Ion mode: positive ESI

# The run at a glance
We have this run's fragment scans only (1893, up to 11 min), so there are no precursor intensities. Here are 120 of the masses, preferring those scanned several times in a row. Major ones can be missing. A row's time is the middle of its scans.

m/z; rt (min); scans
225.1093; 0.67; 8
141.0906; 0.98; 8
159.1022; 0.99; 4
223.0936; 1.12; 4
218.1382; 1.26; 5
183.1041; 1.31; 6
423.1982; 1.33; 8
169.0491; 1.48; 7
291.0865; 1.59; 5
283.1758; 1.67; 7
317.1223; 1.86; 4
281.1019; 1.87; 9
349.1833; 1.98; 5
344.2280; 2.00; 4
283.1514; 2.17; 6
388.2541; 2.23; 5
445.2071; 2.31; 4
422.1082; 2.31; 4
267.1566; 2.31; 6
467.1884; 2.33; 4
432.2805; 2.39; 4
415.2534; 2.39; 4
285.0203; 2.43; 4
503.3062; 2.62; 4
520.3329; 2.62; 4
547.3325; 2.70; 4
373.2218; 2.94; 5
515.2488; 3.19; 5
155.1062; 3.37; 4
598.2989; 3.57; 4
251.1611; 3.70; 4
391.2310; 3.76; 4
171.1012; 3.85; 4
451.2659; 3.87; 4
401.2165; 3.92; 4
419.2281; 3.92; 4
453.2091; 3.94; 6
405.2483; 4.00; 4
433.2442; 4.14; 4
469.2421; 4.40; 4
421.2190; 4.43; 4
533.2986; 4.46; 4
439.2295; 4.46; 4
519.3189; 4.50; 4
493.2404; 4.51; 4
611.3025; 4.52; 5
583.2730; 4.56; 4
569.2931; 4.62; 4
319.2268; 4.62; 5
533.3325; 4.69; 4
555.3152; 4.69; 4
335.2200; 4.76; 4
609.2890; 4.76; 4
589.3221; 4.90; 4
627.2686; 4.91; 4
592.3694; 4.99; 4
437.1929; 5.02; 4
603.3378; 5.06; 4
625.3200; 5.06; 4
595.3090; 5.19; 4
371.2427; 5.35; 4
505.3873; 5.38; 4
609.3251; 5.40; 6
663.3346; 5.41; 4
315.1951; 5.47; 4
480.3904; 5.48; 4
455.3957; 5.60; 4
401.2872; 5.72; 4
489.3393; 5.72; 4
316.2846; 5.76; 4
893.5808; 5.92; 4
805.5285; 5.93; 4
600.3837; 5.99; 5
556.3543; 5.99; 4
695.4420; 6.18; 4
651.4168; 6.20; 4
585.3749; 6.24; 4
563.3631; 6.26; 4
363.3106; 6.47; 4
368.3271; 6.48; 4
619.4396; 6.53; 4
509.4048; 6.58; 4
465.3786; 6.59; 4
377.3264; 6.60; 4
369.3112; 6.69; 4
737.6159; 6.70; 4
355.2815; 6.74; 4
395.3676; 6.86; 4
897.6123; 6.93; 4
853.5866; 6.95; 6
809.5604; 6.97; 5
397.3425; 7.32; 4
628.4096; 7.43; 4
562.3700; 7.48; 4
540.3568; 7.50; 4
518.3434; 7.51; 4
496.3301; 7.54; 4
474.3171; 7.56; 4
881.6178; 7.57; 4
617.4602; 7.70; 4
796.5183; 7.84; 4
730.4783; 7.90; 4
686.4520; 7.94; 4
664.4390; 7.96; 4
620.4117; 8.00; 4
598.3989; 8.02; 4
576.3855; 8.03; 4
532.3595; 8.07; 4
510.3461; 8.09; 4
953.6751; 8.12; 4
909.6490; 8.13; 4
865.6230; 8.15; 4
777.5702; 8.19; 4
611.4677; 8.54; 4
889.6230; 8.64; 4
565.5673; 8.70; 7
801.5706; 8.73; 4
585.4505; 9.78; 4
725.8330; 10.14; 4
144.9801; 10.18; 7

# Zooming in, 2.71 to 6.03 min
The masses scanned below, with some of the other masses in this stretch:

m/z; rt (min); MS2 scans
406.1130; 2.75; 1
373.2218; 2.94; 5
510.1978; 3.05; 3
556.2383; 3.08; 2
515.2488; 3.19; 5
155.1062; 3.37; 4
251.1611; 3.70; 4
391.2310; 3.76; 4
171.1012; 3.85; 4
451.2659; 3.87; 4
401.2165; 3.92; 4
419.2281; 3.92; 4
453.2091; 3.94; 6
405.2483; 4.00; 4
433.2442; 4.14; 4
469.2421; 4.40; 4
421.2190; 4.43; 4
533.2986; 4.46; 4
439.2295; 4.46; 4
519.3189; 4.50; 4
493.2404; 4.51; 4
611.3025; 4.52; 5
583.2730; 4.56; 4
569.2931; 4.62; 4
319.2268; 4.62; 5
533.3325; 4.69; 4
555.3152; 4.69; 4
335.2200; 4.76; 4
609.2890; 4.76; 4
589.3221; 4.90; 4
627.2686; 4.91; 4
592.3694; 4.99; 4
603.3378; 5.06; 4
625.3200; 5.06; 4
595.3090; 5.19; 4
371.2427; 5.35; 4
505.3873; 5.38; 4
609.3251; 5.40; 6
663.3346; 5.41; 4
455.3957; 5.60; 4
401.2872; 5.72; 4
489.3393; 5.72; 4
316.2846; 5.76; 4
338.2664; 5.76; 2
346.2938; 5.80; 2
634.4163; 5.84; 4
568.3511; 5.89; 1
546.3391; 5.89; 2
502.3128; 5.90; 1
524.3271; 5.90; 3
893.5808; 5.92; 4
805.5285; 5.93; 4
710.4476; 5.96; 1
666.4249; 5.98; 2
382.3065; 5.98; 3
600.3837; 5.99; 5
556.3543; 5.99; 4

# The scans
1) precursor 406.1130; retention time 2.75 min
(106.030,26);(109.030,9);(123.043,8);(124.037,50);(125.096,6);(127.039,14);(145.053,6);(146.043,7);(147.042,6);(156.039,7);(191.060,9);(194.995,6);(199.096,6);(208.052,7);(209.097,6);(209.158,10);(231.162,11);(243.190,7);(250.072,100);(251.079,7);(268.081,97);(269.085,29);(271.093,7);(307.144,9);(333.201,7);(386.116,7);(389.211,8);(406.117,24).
By mass alone: 127.039 C6H7O3+, 125.096 C8H13O+.

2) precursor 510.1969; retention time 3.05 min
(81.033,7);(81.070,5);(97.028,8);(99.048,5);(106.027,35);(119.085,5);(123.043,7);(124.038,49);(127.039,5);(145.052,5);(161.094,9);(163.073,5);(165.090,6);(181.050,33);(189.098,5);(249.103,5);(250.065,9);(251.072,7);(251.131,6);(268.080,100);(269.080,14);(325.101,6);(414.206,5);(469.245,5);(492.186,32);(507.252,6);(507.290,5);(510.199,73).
Losses from the precursor: H2O to 492.186. By mass alone: 127.039 C6H7O3+, 81.070 C6H9+, 81.033 C5H5O+.

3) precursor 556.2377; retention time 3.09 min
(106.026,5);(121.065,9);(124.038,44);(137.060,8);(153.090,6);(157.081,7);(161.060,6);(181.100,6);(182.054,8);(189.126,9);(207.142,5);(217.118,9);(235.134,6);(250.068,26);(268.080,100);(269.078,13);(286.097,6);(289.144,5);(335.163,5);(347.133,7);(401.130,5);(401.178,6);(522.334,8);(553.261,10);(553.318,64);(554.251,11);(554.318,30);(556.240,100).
By mass alone: 137.060 C8H9O2+, 121.065 C8H9O+.

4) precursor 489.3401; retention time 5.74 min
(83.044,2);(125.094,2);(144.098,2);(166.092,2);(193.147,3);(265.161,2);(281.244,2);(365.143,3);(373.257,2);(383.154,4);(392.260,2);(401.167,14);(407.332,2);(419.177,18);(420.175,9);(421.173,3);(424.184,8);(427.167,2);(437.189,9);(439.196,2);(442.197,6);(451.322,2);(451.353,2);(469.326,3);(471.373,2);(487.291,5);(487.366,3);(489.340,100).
Composition C24H50NaO8+; not identified further. This ion alone may not settle the call.

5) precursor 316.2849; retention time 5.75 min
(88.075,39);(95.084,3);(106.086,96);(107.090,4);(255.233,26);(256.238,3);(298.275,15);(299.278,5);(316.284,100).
[M+H]+ of C18H37NO3; a weak lead is N,N-bis(2-hydroxyethyl)tetradecanamide, CCCCCCCCCCCCCC(=O)N(CCO)CCO or something close to it. This scan alone may not settle the call.
Assigned peaks: 88.075 = C4H10NO+; 106.086 = C4H12NO2+; 316.284 = C18H38NO3+ precursor

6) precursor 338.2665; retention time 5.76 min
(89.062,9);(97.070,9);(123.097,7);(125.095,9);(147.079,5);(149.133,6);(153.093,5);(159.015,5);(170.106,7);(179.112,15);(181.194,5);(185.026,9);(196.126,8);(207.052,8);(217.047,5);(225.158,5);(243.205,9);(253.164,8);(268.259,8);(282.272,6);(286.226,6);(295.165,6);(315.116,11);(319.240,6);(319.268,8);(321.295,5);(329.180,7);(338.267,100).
Appears at about the same time as scan 5, and together they fit one molecule, C18H37NO3, as [M+H]+ there and [M+Na]+ here. The ion is then C18H37NNaO3+.

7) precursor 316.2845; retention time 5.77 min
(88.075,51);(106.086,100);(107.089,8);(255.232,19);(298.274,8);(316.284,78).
[M+H]+ of C18H37NO3; probably N,N-bis(2-hydroxyethyl)tetradecanamide, CCCCCCCCCCCCCC(=O)N(CCO)CCO or a near isomer.
Assigned peaks: 88.075 = C4H10NO+; 106.086 = C4H12NO2+; 255.232 = C16H31O2+ (loss of C2H7NO); 298.274 = C18H36NO2+ (loss of H2O); 316.284 = C18H38NO3+ precursor

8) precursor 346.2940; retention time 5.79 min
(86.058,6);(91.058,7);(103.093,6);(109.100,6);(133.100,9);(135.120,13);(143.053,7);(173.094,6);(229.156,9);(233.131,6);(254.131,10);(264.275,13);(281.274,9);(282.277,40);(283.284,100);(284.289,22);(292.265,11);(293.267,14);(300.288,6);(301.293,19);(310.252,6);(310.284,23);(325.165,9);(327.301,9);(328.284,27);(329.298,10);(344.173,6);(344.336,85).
Composition C19H40NO4+; not identified further. This scan alone may not settle the call.

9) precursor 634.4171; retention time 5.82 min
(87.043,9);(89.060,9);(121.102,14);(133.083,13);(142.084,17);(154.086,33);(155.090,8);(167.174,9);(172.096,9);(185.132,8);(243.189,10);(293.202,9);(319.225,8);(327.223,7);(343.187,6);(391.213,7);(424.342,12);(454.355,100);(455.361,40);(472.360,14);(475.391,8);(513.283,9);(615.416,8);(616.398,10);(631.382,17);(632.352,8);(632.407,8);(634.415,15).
Losses from the precursor: C6H12O6 to 454.355. By mass alone: 154.086 C8H12NO2+, 89.060 C4H9O2+, 87.043 C4H7O2+.

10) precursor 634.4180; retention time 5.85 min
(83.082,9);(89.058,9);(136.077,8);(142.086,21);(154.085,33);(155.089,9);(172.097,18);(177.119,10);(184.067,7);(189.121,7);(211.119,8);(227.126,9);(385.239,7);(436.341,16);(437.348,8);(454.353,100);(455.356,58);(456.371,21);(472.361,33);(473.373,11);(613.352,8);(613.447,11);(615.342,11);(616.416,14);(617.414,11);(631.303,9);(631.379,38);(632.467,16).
Losses from the precursor: C6H12O6 to 454.353. By mass alone: 172.097 C8H14NO3+, 142.086 C7H12NO2+.

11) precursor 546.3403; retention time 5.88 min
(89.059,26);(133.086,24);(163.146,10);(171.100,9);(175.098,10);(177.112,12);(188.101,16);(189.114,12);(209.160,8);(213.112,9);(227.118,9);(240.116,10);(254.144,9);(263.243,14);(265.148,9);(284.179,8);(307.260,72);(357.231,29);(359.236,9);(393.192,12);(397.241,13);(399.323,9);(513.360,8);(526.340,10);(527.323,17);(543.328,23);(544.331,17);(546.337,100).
By mass alone: 133.086 C6H13O3+, 89.059 C4H9O2+. Possible markers: 133.086 (polyethylene glycol unit), 89.059 (polyethylene glycol unit).

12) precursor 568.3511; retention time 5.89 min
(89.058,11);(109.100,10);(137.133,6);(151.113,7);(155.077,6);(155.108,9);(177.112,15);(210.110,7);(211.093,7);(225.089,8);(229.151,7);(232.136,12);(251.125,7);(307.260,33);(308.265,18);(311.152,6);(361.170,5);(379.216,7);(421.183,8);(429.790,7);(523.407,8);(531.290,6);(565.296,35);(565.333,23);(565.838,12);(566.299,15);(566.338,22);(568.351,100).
By mass alone: 137.133 C10H17+, 109.100 C8H13+.

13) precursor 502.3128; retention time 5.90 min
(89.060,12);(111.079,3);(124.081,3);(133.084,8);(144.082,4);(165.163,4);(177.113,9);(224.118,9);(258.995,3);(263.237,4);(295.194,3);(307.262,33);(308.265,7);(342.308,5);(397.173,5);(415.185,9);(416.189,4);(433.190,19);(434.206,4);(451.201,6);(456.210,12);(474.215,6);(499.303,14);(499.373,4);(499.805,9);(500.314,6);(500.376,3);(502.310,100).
Best ion formula, uncertain: C27H45NNaO6+. This scan alone may not settle the call.

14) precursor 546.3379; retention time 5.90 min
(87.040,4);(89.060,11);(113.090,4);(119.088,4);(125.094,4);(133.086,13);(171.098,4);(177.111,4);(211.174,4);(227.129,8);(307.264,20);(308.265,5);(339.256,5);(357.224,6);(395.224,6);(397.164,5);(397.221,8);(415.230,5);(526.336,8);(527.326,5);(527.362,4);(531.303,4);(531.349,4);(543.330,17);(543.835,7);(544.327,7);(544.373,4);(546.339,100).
By mass alone: 133.086 C6H13O3+, 89.060 C4H9O2+. Possible markers: 133.086 (polyethylene glycol unit), 89.060 (polyethylene glycol unit).

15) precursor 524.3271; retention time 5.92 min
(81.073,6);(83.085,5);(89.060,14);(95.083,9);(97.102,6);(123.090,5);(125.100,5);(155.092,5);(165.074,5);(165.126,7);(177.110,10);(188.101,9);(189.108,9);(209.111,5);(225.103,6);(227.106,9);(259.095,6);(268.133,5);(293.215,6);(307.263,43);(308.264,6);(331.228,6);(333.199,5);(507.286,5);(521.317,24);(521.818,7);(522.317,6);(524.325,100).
By mass alone: 155.092 C6H11N4O+, 97.102 C7H13+, 89.060 C4H9O2+, 83.085 C6H11+. Possible markers: 89.060 (polyethylene glycol unit).

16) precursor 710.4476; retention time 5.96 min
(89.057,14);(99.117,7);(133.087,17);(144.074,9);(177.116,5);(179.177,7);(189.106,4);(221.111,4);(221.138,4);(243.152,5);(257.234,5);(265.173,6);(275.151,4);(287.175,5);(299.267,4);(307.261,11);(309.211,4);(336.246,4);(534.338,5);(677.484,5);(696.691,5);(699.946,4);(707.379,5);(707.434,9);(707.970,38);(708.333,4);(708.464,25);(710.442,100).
By mass alone: 99.117 C7H15+.

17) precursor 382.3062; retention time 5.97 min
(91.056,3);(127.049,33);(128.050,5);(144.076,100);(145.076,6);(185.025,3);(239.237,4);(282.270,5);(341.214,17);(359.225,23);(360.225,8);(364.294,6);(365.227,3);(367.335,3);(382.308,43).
Best ion formula, uncertain: C21H40N3O3+. This scan alone may not settle the call.
Assigned peaks: 127.049 = C5H7N2O2+; 144.076 = C5H10N3O2+; 364.294 = C21H38N3O2+ (loss of H2O); 382.308 = C21H40N3O3+ precursor

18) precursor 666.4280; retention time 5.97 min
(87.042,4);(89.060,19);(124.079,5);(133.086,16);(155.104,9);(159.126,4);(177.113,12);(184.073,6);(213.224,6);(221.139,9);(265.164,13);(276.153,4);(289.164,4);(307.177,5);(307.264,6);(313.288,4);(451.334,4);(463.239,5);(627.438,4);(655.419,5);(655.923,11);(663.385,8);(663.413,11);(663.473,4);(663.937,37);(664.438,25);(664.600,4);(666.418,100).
By mass alone: 133.086 C6H13O3+, 89.060 C4H9O2+. Possible markers: 133.086 (polyethylene glycol unit), 89.060 (polyethylene glycol unit).

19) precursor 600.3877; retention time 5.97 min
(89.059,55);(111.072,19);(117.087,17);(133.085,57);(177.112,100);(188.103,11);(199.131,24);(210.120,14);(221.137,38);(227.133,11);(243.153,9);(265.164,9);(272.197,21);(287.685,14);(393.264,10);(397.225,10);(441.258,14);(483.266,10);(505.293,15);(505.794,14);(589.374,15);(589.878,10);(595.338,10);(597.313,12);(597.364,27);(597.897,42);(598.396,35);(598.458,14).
Best ion formula, uncertain: C33H55NNaO7+.

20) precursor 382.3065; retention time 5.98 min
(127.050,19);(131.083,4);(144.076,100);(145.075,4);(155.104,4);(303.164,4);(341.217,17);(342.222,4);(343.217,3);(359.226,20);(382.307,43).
Best ion formula, uncertain: C21H40N3O3+. This scan alone may not settle the call.
Assigned peaks: 127.050 = C5H7N2O2+; 144.076 = C5H10N3O2+; 382.307 = C21H40N3O3+ precursor

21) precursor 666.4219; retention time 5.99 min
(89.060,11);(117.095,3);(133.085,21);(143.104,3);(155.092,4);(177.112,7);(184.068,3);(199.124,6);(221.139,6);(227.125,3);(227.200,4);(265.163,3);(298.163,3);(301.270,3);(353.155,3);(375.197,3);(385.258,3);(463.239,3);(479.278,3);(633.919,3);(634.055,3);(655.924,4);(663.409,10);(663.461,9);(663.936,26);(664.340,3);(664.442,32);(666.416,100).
By mass alone: 155.092 C6H11N4O+, 89.060 C4H9O2+. Possible markers: 89.060 (polyethylene glycol unit).

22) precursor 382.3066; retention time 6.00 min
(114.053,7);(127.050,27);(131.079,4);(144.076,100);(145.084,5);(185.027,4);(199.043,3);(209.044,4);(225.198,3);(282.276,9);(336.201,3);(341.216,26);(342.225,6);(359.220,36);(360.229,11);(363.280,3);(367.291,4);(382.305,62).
Best ion formula, uncertain: C21H40N3O3+. This scan alone may not settle the call.
Assigned peaks: 127.050 = C5H7N2O2+; 144.076 = C5H10N3O2+; 382.305 = C21H40N3O3+ precursor

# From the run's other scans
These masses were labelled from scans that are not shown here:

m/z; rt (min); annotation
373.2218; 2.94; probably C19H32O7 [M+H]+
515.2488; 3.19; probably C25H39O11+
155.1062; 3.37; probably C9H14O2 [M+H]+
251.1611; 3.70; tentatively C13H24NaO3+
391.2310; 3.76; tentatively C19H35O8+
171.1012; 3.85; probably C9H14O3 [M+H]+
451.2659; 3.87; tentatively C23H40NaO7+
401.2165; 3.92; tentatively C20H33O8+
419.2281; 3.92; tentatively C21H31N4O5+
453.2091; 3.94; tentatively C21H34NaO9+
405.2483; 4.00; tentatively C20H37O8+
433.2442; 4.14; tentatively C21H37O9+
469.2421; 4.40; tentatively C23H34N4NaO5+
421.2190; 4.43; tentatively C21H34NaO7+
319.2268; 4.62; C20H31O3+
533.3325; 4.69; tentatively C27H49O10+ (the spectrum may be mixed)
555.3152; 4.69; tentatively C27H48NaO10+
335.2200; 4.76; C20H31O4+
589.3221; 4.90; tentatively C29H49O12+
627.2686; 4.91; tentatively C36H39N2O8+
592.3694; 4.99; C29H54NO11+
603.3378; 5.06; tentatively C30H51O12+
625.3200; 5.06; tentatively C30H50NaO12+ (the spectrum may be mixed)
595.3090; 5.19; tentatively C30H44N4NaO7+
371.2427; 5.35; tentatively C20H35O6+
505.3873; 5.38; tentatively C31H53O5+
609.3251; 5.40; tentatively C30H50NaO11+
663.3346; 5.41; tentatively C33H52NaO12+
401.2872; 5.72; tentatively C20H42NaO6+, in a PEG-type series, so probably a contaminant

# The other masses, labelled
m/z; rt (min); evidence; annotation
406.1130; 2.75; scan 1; unknown
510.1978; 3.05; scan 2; unknown
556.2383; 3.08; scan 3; unknown
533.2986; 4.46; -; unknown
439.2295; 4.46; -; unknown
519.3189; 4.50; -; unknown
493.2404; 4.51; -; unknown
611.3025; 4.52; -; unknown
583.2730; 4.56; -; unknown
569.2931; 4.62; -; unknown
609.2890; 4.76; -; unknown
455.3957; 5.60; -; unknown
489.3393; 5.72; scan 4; probably C24H50NaO8+, in a PEG-type series, so probably a contaminant
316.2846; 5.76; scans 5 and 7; likely N,N-bis(2-hydroxyethyl)tetradecanamide or an isomer, C18H37NO3 [M+H]+, usually a lab contaminant
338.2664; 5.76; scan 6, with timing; probably [M+Na]+ of the molecule that gives 316.2846 (likely N,N-bis(2-hydroxyethyl)tetradecanamide or an isomer), usually a lab contaminant
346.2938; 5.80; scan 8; probably C19H40NO4+
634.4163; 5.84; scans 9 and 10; unknown
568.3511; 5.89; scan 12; unknown
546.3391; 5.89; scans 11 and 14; unknown
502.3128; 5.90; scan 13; tentatively C27H45NNaO6+
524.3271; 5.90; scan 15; unknown
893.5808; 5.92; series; probably an ethoxylated polymer, in a series 44.026 Da apart in neutral mass
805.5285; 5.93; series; probably an ethoxylated polymer, in a series 44.026 Da apart in neutral mass
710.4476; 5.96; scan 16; unknown
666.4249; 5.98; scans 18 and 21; unknown
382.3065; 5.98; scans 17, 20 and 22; tentatively C21H40N3O3+
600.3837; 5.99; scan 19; tentatively C33H55NNaO7+
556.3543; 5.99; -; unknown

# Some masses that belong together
- At 5.76 min, 2 masses probably come from one molecule, likely N,N-bis(2-hydroxyethyl)tetradecanamide or an isomer (C18H37NO3), usually a lab contaminant: 316.2846 [M+H]+ and 338.2664 [M+Na]+.